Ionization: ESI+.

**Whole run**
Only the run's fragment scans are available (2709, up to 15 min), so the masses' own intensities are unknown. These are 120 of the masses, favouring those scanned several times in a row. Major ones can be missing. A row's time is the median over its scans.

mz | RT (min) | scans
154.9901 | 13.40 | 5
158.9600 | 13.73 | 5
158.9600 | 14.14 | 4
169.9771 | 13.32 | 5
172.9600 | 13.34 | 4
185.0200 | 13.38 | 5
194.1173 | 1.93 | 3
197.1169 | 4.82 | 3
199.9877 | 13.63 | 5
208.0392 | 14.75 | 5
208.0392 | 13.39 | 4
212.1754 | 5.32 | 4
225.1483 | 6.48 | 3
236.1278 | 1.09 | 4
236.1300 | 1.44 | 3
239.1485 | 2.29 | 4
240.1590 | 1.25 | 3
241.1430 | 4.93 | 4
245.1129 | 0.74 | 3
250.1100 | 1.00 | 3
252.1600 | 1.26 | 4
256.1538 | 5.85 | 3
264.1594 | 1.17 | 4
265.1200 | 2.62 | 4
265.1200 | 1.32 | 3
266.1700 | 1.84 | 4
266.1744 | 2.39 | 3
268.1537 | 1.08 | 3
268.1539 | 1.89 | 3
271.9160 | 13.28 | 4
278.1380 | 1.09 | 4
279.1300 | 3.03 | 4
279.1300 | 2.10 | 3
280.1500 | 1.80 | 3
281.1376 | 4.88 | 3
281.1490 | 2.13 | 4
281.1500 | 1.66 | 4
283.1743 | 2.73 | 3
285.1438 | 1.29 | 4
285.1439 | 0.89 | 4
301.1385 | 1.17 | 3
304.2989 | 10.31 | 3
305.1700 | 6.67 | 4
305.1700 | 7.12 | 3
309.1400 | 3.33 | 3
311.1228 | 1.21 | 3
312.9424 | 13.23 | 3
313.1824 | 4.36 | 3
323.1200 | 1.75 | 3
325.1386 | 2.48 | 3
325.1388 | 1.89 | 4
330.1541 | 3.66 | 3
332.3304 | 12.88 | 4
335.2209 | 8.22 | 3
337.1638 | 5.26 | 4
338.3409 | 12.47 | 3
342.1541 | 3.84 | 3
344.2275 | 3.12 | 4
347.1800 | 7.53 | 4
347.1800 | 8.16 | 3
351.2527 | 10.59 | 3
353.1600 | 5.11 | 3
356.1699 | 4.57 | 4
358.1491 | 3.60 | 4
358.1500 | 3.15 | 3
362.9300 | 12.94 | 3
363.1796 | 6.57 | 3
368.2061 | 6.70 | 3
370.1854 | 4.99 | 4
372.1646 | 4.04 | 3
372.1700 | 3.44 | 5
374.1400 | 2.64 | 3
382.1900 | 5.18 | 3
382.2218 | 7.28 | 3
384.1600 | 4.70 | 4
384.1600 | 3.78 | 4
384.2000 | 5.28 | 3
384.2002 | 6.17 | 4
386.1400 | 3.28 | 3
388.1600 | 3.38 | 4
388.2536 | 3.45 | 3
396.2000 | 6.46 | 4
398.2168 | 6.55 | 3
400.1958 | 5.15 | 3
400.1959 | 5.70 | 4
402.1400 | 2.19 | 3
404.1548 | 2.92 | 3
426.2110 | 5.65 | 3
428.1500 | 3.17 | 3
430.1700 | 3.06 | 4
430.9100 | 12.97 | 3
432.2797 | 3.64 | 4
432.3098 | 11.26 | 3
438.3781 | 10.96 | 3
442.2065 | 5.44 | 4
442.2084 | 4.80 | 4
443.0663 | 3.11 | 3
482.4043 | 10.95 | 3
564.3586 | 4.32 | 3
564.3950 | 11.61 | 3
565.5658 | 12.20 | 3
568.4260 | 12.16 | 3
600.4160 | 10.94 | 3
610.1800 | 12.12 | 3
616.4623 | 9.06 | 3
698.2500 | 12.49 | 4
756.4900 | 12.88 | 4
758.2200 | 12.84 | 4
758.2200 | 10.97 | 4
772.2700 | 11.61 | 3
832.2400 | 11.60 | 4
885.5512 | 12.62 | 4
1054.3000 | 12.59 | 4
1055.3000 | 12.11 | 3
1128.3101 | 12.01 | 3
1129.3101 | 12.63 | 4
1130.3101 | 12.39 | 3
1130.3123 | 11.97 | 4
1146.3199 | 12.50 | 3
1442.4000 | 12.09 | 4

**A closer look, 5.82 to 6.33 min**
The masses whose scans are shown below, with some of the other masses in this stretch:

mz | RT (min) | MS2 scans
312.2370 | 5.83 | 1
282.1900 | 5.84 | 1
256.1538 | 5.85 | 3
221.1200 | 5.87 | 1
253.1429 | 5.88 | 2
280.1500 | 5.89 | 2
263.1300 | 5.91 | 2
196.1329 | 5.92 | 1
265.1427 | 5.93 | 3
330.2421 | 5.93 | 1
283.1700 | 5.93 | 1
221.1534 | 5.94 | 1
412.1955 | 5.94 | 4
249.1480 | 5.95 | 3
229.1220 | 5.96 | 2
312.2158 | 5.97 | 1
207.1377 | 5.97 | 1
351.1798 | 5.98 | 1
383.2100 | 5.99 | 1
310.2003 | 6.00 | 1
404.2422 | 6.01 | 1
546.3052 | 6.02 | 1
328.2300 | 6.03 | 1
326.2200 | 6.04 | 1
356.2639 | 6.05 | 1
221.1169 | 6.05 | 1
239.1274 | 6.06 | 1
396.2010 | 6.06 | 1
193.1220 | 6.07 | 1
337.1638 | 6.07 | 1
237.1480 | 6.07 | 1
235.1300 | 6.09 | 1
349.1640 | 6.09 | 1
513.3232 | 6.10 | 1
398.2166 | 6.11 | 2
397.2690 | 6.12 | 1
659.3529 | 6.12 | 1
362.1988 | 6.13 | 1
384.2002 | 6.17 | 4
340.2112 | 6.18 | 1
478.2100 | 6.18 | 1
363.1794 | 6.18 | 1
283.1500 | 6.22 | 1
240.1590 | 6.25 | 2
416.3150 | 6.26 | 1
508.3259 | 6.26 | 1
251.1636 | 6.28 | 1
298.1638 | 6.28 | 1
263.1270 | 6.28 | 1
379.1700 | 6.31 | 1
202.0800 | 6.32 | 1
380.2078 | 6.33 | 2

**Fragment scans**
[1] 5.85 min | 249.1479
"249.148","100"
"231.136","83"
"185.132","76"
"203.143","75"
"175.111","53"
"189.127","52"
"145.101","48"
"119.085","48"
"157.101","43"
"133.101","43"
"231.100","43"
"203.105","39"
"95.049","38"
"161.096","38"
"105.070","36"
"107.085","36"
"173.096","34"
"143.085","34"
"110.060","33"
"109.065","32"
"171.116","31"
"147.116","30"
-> The ion is C15H21O3+. Likely class: Prenol lipids.
Annotated peaks:
  95.049 C6H7O+
  105.070 C8H9+
  107.085 C8H11+
  109.065 C7H9O+
  119.085 C9H11+
  143.085 C11H11+
  147.116 C11H15+
  157.101 C12H13+ loss of C3H8O3
  161.096 C11H13O+ loss of C4H8O2
  171.116 C13H15+ loss of C2H6O3
  173.096 C12H13O+ loss of C3H8O2
  175.111 C12H15O+ loss of C3H6O2
  185.132 C14H17+ loss of CH2O2 + H2O
  189.127 C13H17O+ loss of C2H4O2
  203.105 C13H15O2+ loss of C2H6O
  203.143 C14H19O+ loss of CH2O2
  249.148 C15H21O3+ precursor

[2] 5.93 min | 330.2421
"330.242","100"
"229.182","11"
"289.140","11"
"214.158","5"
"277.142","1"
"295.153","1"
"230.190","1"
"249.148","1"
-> Best ion formula, uncertain: C21H32NO2+.
Annotated peaks:
  214.158 C15H20N+
  229.182 C16H23N+•
  230.190 C16H24N+
  330.242 C21H32NO2+ precursor

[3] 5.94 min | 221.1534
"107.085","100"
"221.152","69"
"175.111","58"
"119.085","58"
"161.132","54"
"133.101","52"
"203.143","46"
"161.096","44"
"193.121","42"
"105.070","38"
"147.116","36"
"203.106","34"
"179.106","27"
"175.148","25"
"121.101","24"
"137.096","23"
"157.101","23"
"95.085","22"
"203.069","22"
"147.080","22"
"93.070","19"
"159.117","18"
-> The ion is C14H21O2+.
Annotated peaks:
  93.070 C7H9+
  95.085 C7H11+
  105.070 C8H9+
  107.085 C8H11+
  119.085 C9H11+
  137.096 C9H13O+ loss of C5H8O
  147.080 C10H11O+ loss of C4H10O
  147.116 C11H15+ loss of C3H6O2
  157.101 C12H13+
  159.117 C12H15+ loss of C2H6O2
  161.096 C11H13O+ loss of C3H8O
  161.132 C12H17+ loss of C2H4O2
  175.111 C12H15O+ loss of C2H6O
  175.148 C13H19+ loss of CH2O2
  179.106 C11H15O2+ loss of C3H6
  193.121 C12H17O2+ loss of C2H4
  203.143 C14H19O+ loss of H2O
  221.152 C14H21O2+ precursor

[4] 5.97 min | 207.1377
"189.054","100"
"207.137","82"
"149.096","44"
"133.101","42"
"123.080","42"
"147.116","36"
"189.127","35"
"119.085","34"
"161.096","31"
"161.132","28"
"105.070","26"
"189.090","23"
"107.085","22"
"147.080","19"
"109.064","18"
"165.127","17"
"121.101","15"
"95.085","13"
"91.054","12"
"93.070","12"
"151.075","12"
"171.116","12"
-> The ion is C13H19O2+.
Annotated peaks:
  91.054 C7H7+
  93.070 C7H9+
  95.085 C7H11+
  105.070 C8H9+
  107.085 C8H11+
  109.064 C7H9O+ loss of C6H10O
  119.085 C9H11+ loss of C4H8O2
  123.080 C8H11O+ loss of C5H8O
  147.080 C10H11O+ loss of C3H8O
  147.116 C11H15+ loss of C2H4O2
  149.096 C10H13O+ loss of C3H6O
  151.075 C9H11O2+ loss of C4H8
  161.096 C11H13O+ loss of C2H6O
  161.132 C12H17+ loss of CH2O2
  165.127 C11H17O+ loss of C2H2O
  171.116 C13H15+ loss of 2 H2O
  189.127 C13H17O+ loss of H2O
  207.137 C13H19O2+ precursor

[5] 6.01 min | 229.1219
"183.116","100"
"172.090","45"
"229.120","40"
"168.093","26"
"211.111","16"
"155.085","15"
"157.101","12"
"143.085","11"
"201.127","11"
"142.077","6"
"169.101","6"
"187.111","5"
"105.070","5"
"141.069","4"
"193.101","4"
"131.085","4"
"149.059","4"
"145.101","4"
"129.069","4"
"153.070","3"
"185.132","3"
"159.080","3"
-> The ion is C15H17O2+.
Annotated peaks:
  105.070 C8H9+
  131.085 C10H11+ loss of C5H6O2
  141.069 C11H9+ loss of C4H8O2
  143.085 C11H11+ loss of C4H6O2
  155.085 C12H11+ loss of C3H6O2
  157.101 C12H13+ loss of C3H4O2
  168.093 C13H12+•
  169.101 C13H13+ loss of C2H4O2
  183.116 C14H15+ loss of CH2O2
  187.111 C13H15O+ loss of C2H2O
  193.101 C15H13+ loss of 2 H2O
  201.127 C14H17O+ loss of CO
  211.111 C15H15O+ loss of H2O
  229.120 C15H17O2+ precursor

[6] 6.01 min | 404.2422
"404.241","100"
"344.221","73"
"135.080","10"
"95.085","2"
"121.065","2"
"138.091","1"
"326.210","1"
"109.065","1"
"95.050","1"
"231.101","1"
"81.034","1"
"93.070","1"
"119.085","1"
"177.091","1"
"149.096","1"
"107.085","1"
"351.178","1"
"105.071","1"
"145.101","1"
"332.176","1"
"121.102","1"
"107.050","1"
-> C23H34NO5+; most likely C23H33NO5 as [M+H]+. No structure assigned.
Annotated peaks:
  135.080 C9H11O+
  344.221 C21H30NO3+ loss of C2H4O2
  404.241 C23H34NO5+ precursor

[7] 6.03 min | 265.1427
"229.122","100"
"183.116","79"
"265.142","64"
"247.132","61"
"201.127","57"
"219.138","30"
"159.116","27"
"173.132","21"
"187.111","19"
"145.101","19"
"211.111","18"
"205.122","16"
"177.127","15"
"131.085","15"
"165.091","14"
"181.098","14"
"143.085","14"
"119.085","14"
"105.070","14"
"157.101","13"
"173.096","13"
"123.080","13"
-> The ion is C15H21O4+. Likely class: Prenol lipids.
Annotated peaks:
  105.070 C8H9+
  119.085 C9H11+
  123.080 C8H11O+
  131.085 C10H11+
  143.085 C11H11+
  157.101 C12H13+
  159.116 C12H15+
  165.091 C10H13O2+
  173.096 C12H13O+ loss of C3H8O3
  173.132 C13H17+ loss of C2H4O4
  177.127 C12H17O+ loss of C3H4O3
  183.116 C14H15+
  187.111 C13H15O+ loss of C2H6O3
  201.127 C14H17O+ loss of CH2O2 + H2O
  205.122 C13H17O2+ loss of C2H4O2
  211.111 C15H15O+ loss of 3 H2O
  219.138 C14H19O2+ loss of CH2O2
  229.122 C15H17O2+ loss of 2 H2O
  247.132 C15H19O3+ loss of H2O
  265.142 C15H21O4+ precursor

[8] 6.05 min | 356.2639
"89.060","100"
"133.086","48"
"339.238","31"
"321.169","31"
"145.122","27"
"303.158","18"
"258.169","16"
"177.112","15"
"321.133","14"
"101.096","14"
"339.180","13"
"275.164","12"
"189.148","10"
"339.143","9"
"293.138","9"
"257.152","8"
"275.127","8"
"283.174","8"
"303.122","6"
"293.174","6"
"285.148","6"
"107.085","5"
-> C16H38NO7+; most likely C16H34O7 as [M+NH4]+. No structure assigned. Likely class: Organooxygen compounds.
Ranked candidates for C16H34O7 [M+NH4]+:
  CCCCOCCOCCOCCOCCOCCOCCO 0.41
  CC(C)COCCOCCOCCOCCOCCOCCO 0.07
  not listed 0.52
Annotated peaks:
  89.060 C4H9O2+
  101.096 C6H13O+
  107.085 C8H11+
  145.122 C8H17O2+
  177.112 C8H17O4+
  189.148 C10H21O3+
  258.169 C13H24NO4+
  283.174 C12H27O7+ loss of C4H11N
  339.238 C16H35O7+ loss of NH3

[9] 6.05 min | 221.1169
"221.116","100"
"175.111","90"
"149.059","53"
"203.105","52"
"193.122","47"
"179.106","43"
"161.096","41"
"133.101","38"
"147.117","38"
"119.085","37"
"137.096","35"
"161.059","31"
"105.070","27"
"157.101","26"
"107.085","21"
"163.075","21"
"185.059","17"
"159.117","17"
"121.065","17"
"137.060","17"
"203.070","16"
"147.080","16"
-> The ion is C13H17O3+.
Annotated peaks:
  105.070 C8H9+
  107.085 C8H11+
  119.085 C9H11+
  121.065 C8H9O+
  137.060 C8H9O2+ loss of C5H8O
  137.096 C9H13O+ loss of C4H4O2
  147.080 C10H11O+ loss of C3H6O2
  147.117 C11H15+ loss of C2H2O3
  149.059 C9H9O2+ loss of C4H8O
  157.101 C12H13+ loss of CH2O2 + H2O
  159.117 C12H15+ loss of CH2O3
  161.059 C10H9O2+ loss of C3H8O
  161.096 C11H13O+ loss of C2H4O2
  163.075 C10H11O2+ loss of C3H6O
  175.111 C12H15O+ loss of CH2O2
  179.106 C11H15O2+ loss of C2H2O
  193.122 C12H17O2+ loss of CO
  221.116 C13H17O3+ precursor

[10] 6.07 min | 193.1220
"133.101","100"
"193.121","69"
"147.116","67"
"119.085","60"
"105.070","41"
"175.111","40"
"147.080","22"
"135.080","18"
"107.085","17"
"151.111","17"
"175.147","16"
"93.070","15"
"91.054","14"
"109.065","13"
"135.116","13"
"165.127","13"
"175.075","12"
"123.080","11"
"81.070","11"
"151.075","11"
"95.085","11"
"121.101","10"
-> The ion is C12H17O2+.
Annotated peaks:
  81.070 C6H9+
  91.054 C7H7+
  93.070 C7H9+
  95.085 C7H11+ loss of C5H6O2
  105.070 C8H9+ loss of C4H8O2
  107.085 C8H11+ loss of C4H6O2
  109.065 C7H9O+ loss of C5H8O
  119.085 C9H11+ loss of C3H6O2
  123.080 C8H11O+ loss of C4H6O
  135.080 C9H11O+ loss of C3H6O
  135.116 C10H15+ loss of C2H2O2
  147.080 C10H11O+ loss of C2H6O
  147.116 C11H15+ loss of CH2O2
  151.075 C9H11O2+ loss of C3H6
  151.111 C10H15O+ loss of C2H2O
  165.127 C11H17O+ loss of CO
  175.111 C12H15O+ loss of H2O
  193.121 C12H17O2+ precursor

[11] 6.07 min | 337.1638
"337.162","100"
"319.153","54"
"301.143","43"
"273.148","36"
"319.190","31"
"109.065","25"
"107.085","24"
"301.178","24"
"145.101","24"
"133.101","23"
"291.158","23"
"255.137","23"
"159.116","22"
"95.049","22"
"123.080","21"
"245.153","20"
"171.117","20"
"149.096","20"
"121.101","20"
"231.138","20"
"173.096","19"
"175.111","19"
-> C18H25O6+; most likely C18H24O6 as [M+H]+. No structure assigned.
Annotated peaks:
  95.049 C6H7O+
  107.085 C8H11+
  109.065 C7H9O+
  123.080 C8H11O+
  149.096 C10H13O+
  159.116 C12H15+
  171.117 C13H15+
  173.096 C12H13O+
  175.111 C12H15O+
  231.138 C15H19O2+
  245.153 C16H21O2+ loss of C2H4O4
  255.137 C17H19O2+
  273.148 C17H21O3+ loss of CH2O2 + H2O
  291.158 C17H23O4+ loss of CH2O2
  301.143 C18H21O4+ loss of 2 H2O
  319.153 C18H23O5+ loss of H2O
  337.162 C18H25O6+ precursor

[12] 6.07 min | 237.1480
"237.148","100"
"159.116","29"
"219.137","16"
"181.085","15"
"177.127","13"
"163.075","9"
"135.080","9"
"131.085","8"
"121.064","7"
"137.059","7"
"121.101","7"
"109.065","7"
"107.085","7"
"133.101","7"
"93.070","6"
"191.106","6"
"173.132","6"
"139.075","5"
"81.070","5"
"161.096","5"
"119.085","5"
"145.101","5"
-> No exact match. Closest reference: parthenolide, C=C1C(=O)OC2C1CCC(C)=CCCC1(C)OC21 ([M+H]+ 249.1485), shifted by -12.0000 (-C). So [M+H]+ of C14H20O3. The link is tentative.
Annotated peaks:
  81.070 C6H9+
  93.070 C7H9+
  107.085 C8H11+
  109.065 C7H9O+
  119.085 C9H11+
  121.064 C8H9O+
  131.085 C10H11+
  135.080 C9H11O+
  137.059 C8H9O2+
  139.075 C8H11O2+ loss of C6H10O
  159.116 C12H15+ loss of C2H6O3
  161.096 C11H13O+ loss of C3H8O2
  163.075 C10H11O2+ loss of C4H10O
  173.132 C13H17+ loss of CH2O2 + H2O
  177.127 C12H17O+ loss of C2H4O2
  191.106 C12H15O2+ loss of C2H6O
  219.137 C14H19O2+ loss of H2O
  237.148 C14H21O3+ precursor

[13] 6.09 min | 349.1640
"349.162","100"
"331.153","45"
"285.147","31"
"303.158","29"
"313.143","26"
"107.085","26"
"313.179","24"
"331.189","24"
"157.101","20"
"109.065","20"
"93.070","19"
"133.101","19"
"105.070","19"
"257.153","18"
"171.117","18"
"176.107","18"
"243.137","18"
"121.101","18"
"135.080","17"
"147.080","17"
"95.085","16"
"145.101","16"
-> The ion is C19H25O6+.
Annotated peaks:
  93.070 C7H9+
  95.085 C7H11+
  105.070 C8H9+
  107.085 C8H11+
  109.065 C7H9O+
  135.080 C9H11O+
  147.080 C10H11O+
  157.101 C12H13+
  171.117 C13H15+
  243.137 C16H19O2+
  257.153 C17H21O2+ loss of C2H4O4
  285.147 C18H21O3+ loss of CH2O2 + H2O
  303.158 C18H23O4+ loss of CH2O2
  313.143 C19H21O4+ loss of 2 H2O
  331.153 C19H23O5+ loss of H2O
  349.162 C19H25O6+ precursor

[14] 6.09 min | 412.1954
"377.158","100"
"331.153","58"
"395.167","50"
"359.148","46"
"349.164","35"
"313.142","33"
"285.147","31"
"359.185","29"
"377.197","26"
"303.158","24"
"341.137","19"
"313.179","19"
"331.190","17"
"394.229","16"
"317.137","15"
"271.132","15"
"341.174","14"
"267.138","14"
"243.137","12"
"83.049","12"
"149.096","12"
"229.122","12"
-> C20H30NO8+; most likely C20H26O8 as [M+NH4]+. No structure assigned.
Annotated peaks:
  83.049 C5H7O+
  149.096 C10H13O+
  229.122 C15H17O2+
  243.137 C16H19O2+
  267.138 C18H19O2+
  271.132 C17H19O3+
  285.147 C18H21O3+
  303.158 C18H23O4+
  313.142 C19H21O4+
  317.137 C18H21O5+
  331.153 C19H23O5+
  341.137 C20H21O5+
  349.164 C19H25O6+ loss of CH5NO2
  359.148 C20H23O6+ loss of 2 H2O + NH3
  377.158 C20H25O7+ loss of H2O + NH3

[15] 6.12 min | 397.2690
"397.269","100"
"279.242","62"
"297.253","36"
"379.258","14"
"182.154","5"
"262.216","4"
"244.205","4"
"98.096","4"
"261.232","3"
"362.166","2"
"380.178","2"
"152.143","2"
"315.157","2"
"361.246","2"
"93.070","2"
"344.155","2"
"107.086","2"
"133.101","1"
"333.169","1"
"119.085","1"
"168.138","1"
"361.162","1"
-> C21H37N2O5+; most likely C21H36N2O5 as [M+H]+. No structure assigned.
Annotated peaks:
  98.096 C6H12N+
  182.154 C11H20NO+
  244.205 C17H26N+
  261.232 C17H29N2+
  262.216 C17H28NO+
  279.242 C17H31N2O+
  297.253 C17H33N2O2+
  379.258 C21H35N2O4+ loss of H2O
  397.269 C21H37N2O5+ precursor

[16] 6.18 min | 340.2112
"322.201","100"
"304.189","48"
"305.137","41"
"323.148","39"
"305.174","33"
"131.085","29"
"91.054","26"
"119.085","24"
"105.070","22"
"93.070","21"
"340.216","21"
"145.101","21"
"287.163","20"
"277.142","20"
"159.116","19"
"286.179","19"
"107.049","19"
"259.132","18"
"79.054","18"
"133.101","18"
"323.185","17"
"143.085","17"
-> The ion is C18H30NO5+.
Annotated peaks:
  79.054 C6H7+
  91.054 C7H7+
  93.070 C7H9+
  105.070 C8H9+
  107.049 C7H7O+
  119.085 C9H11+
  131.085 C10H11+
  143.085 C11H11+
  159.116 C12H15+
  259.132 C16H19O3+
  277.142 C16H21O4+
  286.179 C18H24NO2+ loss of 3 H2O
  287.163 C18H23O3+ loss of 2 H2O + NH3
  304.189 C18H26NO3+ loss of 2 H2O
  305.174 C18H25O4+ loss of H2O + NH3
  322.201 C18H28NO4+ loss of H2O
  323.185 C18H27O5+ loss of NH3

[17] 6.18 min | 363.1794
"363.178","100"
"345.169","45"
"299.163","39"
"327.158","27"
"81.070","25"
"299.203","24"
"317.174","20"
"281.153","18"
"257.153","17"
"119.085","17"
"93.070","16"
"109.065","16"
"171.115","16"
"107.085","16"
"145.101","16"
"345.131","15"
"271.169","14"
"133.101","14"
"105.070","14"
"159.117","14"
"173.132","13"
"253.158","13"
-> The ion is C20H27O6+.
Annotated peaks:
  81.070 C6H9+
  93.070 C7H9+
  105.070 C8H9+
  107.085 C8H11+
  109.065 C7H9O+
  119.085 C9H11+
  159.117 C12H15+
  171.115 C13H15+
  173.132 C13H17+
  253.158 C18H21O+
  257.153 C17H21O2+
  271.169 C18H23O2+ loss of C2H4O4
  281.153 C19H21O2+
  299.163 C19H23O3+ loss of CH2O2 + H2O
  317.174 C19H25O4+ loss of CH2O2
  327.158 C20H23O4+ loss of 2 H2O
  345.169 C20H25O5+ loss of H2O
  363.178 C20H27O6+ precursor

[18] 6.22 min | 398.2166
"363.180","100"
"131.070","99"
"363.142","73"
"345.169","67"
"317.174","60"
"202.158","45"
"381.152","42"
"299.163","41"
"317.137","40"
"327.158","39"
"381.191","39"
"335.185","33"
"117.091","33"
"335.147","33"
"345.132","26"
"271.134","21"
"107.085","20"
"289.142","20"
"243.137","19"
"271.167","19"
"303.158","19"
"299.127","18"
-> The ion is C20H32NO7+.
Annotated peaks:
  107.085 C8H11+
  117.091 C6H13O2+
  131.070 C6H11O3+
  202.158 C14H20N+
  271.167 C18H23O2+
  289.142 C17H21O4+
  299.127 C18H19O4+
  299.163 C19H23O3+
  303.158 C18H23O4+
  317.137 C18H21O5+
  317.174 C19H25O4+
  327.158 C20H23O4+
  335.147 C18H23O6+
  335.185 C19H27O5+ loss of CH5NO2
  345.169 C20H25O5+ loss of 2 H2O + NH3
  363.180 C20H27O6+ loss of H2O + NH3
  381.191 C20H29O7+ loss of NH3

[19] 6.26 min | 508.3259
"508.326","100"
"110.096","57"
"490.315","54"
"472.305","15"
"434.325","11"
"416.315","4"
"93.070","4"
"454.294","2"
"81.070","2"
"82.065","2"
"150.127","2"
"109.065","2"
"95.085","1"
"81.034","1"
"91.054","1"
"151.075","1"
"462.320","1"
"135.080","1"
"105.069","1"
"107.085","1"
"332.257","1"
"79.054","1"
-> The ion is C28H46NO7+.
Annotated peaks:
  93.070 C7H9+
  110.096 C7H12N+
  416.315 C26H42NO3+ loss of C2H4O4
  434.325 C26H44NO4+ loss of C2H2O3
  472.305 C28H42NO5+ loss of 2 H2O
  490.315 C28H44NO6+ loss of H2O
  508.326 C28H46NO7+ precursor

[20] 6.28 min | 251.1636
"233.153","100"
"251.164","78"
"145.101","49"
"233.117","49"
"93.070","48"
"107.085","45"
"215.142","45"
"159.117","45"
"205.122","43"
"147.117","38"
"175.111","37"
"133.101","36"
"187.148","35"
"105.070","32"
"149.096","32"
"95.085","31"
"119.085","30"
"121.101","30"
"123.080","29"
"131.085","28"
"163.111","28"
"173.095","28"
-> C15H23O3+; most likely C15H22O3 as [M+H]+. No structure assigned.
Annotated peaks:
  93.070 C7H9+
  95.085 C7H11+
  105.070 C8H9+
  107.085 C8H11+
  119.085 C9H11+
  123.080 C8H11O+
  131.085 C10H11+
  147.117 C11H15+
  149.096 C10H13O+
  159.117 C12H15+ loss of C3H8O3
  163.111 C11H15O+ loss of C4H8O2
  173.095 C12H13O+
  175.111 C12H15O+ loss of C3H8O2
  187.148 C14H19+ loss of CH2O2 + H2O
  205.122 C13H17O2+ loss of C2H6O
  215.142 C15H19O+ loss of 2 H2O
  233.153 C15H21O2+ loss of H2O
  251.164 C15H23O3+ precursor

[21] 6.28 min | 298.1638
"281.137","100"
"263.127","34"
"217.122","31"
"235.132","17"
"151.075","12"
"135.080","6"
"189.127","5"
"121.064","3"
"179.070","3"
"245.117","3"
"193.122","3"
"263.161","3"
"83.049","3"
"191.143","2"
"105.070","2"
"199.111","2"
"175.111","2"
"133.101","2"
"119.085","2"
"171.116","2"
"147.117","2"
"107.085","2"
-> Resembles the [M+NH4]+ spectrum of Ambrosic acid (C=C(C(=O)O)C1CC2(C)C(=O)CCC23OC1CC3C, m/z 282.1700); the precursor differs by +O. So [M+NH4]+ of C15H20O5. The link is tentative.
Annotated peaks:
  105.070 C8H9+
  107.085 C8H11+
  119.085 C9H11+
  121.064 C8H9O+
  135.080 C9H11O+
  147.117 C11H15+
  175.111 C12H15O+
  179.070 C10H11O3+
  189.127 C13H17O+
  191.143 C13H19O+
  193.122 C12H17O2+
  199.111 C14H15O+
  217.122 C14H17O2+
  235.132 C14H19O3+ loss of CH5NO2
  245.117 C15H17O3+ loss of 2 H2O + NH3
  263.127 C15H19O4+ loss of H2O + NH3
  281.137 C15H21O5+ loss of NH3

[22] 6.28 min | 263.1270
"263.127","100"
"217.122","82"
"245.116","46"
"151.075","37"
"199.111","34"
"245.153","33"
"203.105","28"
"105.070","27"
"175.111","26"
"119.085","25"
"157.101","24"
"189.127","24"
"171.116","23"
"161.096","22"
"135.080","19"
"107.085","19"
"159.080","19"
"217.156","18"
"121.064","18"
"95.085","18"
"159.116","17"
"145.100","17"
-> The ion is C15H19O4+.
Annotated peaks:
  95.085 C7H11+
  105.070 C8H9+
  107.085 C8H11+
  119.085 C9H11+
  121.064 C8H9O+
  135.080 C9H11O+
  151.075 C9H11O2+
  157.101 C12H13+
  159.080 C11H11O+
  159.116 C12H15+
  161.096 C11H13O+
  171.116 C13H15+ loss of C2H4O4
  175.111 C12H15O+ loss of C3H4O3
  189.127 C13H17O+ loss of C2H2O3
  199.111 C14H15O+ loss of CH2O2 + H2O
  203.105 C13H15O2+ loss of C2H4O2
  217.122 C14H17O2+ loss of CH2O2
  245.116 C15H17O3+ loss of H2O
  263.127 C15H19O4+ precursor

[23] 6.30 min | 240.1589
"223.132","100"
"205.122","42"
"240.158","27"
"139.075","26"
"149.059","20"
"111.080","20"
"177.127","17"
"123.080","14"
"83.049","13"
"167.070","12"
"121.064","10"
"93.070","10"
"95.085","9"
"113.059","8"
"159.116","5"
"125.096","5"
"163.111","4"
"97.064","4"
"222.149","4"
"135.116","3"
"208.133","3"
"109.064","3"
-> The ion is C13H22NO3+.
Annotated peaks:
  83.049 C5H7O+
  93.070 C7H9+
  95.085 C7H11+
  97.064 C6H9O+
  111.080 C7H11O+
  113.059 C6H9O2+
  121.064 C8H9O+
  123.080 C8H11O+
  125.096 C8H13O+
  139.075 C8H11O2+
  159.116 C12H15+
  163.111 C11H15O+ loss of C2H7NO2
  167.070 C9H11O3+ loss of C4H11N
  177.127 C12H17O+ loss of CH5NO2
  205.122 C13H17O2+ loss of H2O + NH3
  222.149 C13H20NO2+ loss of H2O
  223.132 C13H19O3+ loss of NH3
  240.158 C13H22NO3+ precursor

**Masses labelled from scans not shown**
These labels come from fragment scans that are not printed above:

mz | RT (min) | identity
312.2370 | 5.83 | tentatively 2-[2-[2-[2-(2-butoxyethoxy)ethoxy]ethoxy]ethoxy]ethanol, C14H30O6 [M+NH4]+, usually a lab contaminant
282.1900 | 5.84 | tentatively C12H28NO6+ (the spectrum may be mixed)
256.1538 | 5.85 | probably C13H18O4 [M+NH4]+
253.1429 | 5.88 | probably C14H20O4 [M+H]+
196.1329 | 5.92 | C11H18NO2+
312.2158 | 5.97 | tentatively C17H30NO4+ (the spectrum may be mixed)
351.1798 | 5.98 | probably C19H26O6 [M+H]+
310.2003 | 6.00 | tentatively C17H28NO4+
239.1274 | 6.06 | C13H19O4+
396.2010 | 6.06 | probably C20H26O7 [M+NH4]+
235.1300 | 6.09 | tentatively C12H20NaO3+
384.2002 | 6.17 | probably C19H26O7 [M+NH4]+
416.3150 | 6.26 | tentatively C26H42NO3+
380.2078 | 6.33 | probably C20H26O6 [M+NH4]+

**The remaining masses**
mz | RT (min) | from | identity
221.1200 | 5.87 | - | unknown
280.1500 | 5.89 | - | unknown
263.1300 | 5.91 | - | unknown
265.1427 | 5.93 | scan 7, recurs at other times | C15H21O4+ (perhaps background, or a peak's tail)
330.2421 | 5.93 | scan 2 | tentatively C21H32NO2+
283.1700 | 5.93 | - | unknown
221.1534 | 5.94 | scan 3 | C14H21O2+
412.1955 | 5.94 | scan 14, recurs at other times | probably C20H26O8 [M+NH4]+ (perhaps background, or a peak's tail)
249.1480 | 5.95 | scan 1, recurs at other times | C15H21O3+ (perhaps background, or a peak's tail)
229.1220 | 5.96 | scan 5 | C15H17O2+
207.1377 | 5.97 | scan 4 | C13H19O2+
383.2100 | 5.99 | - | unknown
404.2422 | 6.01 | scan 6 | probably C23H33NO5 [M+H]+
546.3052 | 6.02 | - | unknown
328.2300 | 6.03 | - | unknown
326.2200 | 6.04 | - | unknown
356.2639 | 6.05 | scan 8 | probably C16H34O7 [M+NH4]+
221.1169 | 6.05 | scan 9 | C13H17O3+
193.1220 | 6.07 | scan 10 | C12H17O2+
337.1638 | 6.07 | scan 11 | probably C18H24O6 [M+H]+
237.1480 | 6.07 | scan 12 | probably C14H20O3 [M+H]+
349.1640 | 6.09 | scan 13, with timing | probably [M+H-H2O]+ of the molecule that gives 384.2002 (C19H26O7)
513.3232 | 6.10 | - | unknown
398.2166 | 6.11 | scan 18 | C20H32NO7+
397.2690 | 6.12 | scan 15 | probably C21H36N2O5 [M+H]+
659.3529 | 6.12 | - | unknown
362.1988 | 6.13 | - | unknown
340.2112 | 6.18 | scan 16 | C18H30NO5+
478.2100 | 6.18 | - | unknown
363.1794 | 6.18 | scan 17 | C20H27O6+
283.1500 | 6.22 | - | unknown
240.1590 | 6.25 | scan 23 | C13H22NO3+
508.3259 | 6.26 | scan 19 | C28H46NO7+
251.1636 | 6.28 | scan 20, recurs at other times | probably C15H22O3 [M+H]+ (perhaps background, or a peak's tail)
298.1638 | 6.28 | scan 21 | probably C15H20O5 [M+NH4]+
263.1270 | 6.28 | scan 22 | C15H19O4+
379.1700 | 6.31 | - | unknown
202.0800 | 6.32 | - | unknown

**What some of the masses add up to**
- At 6.17 min, 2 masses probably come from one molecule, C19H26O7: 384.2002 [M+NH4]+ and 349.1640 [M+H-H2O]+.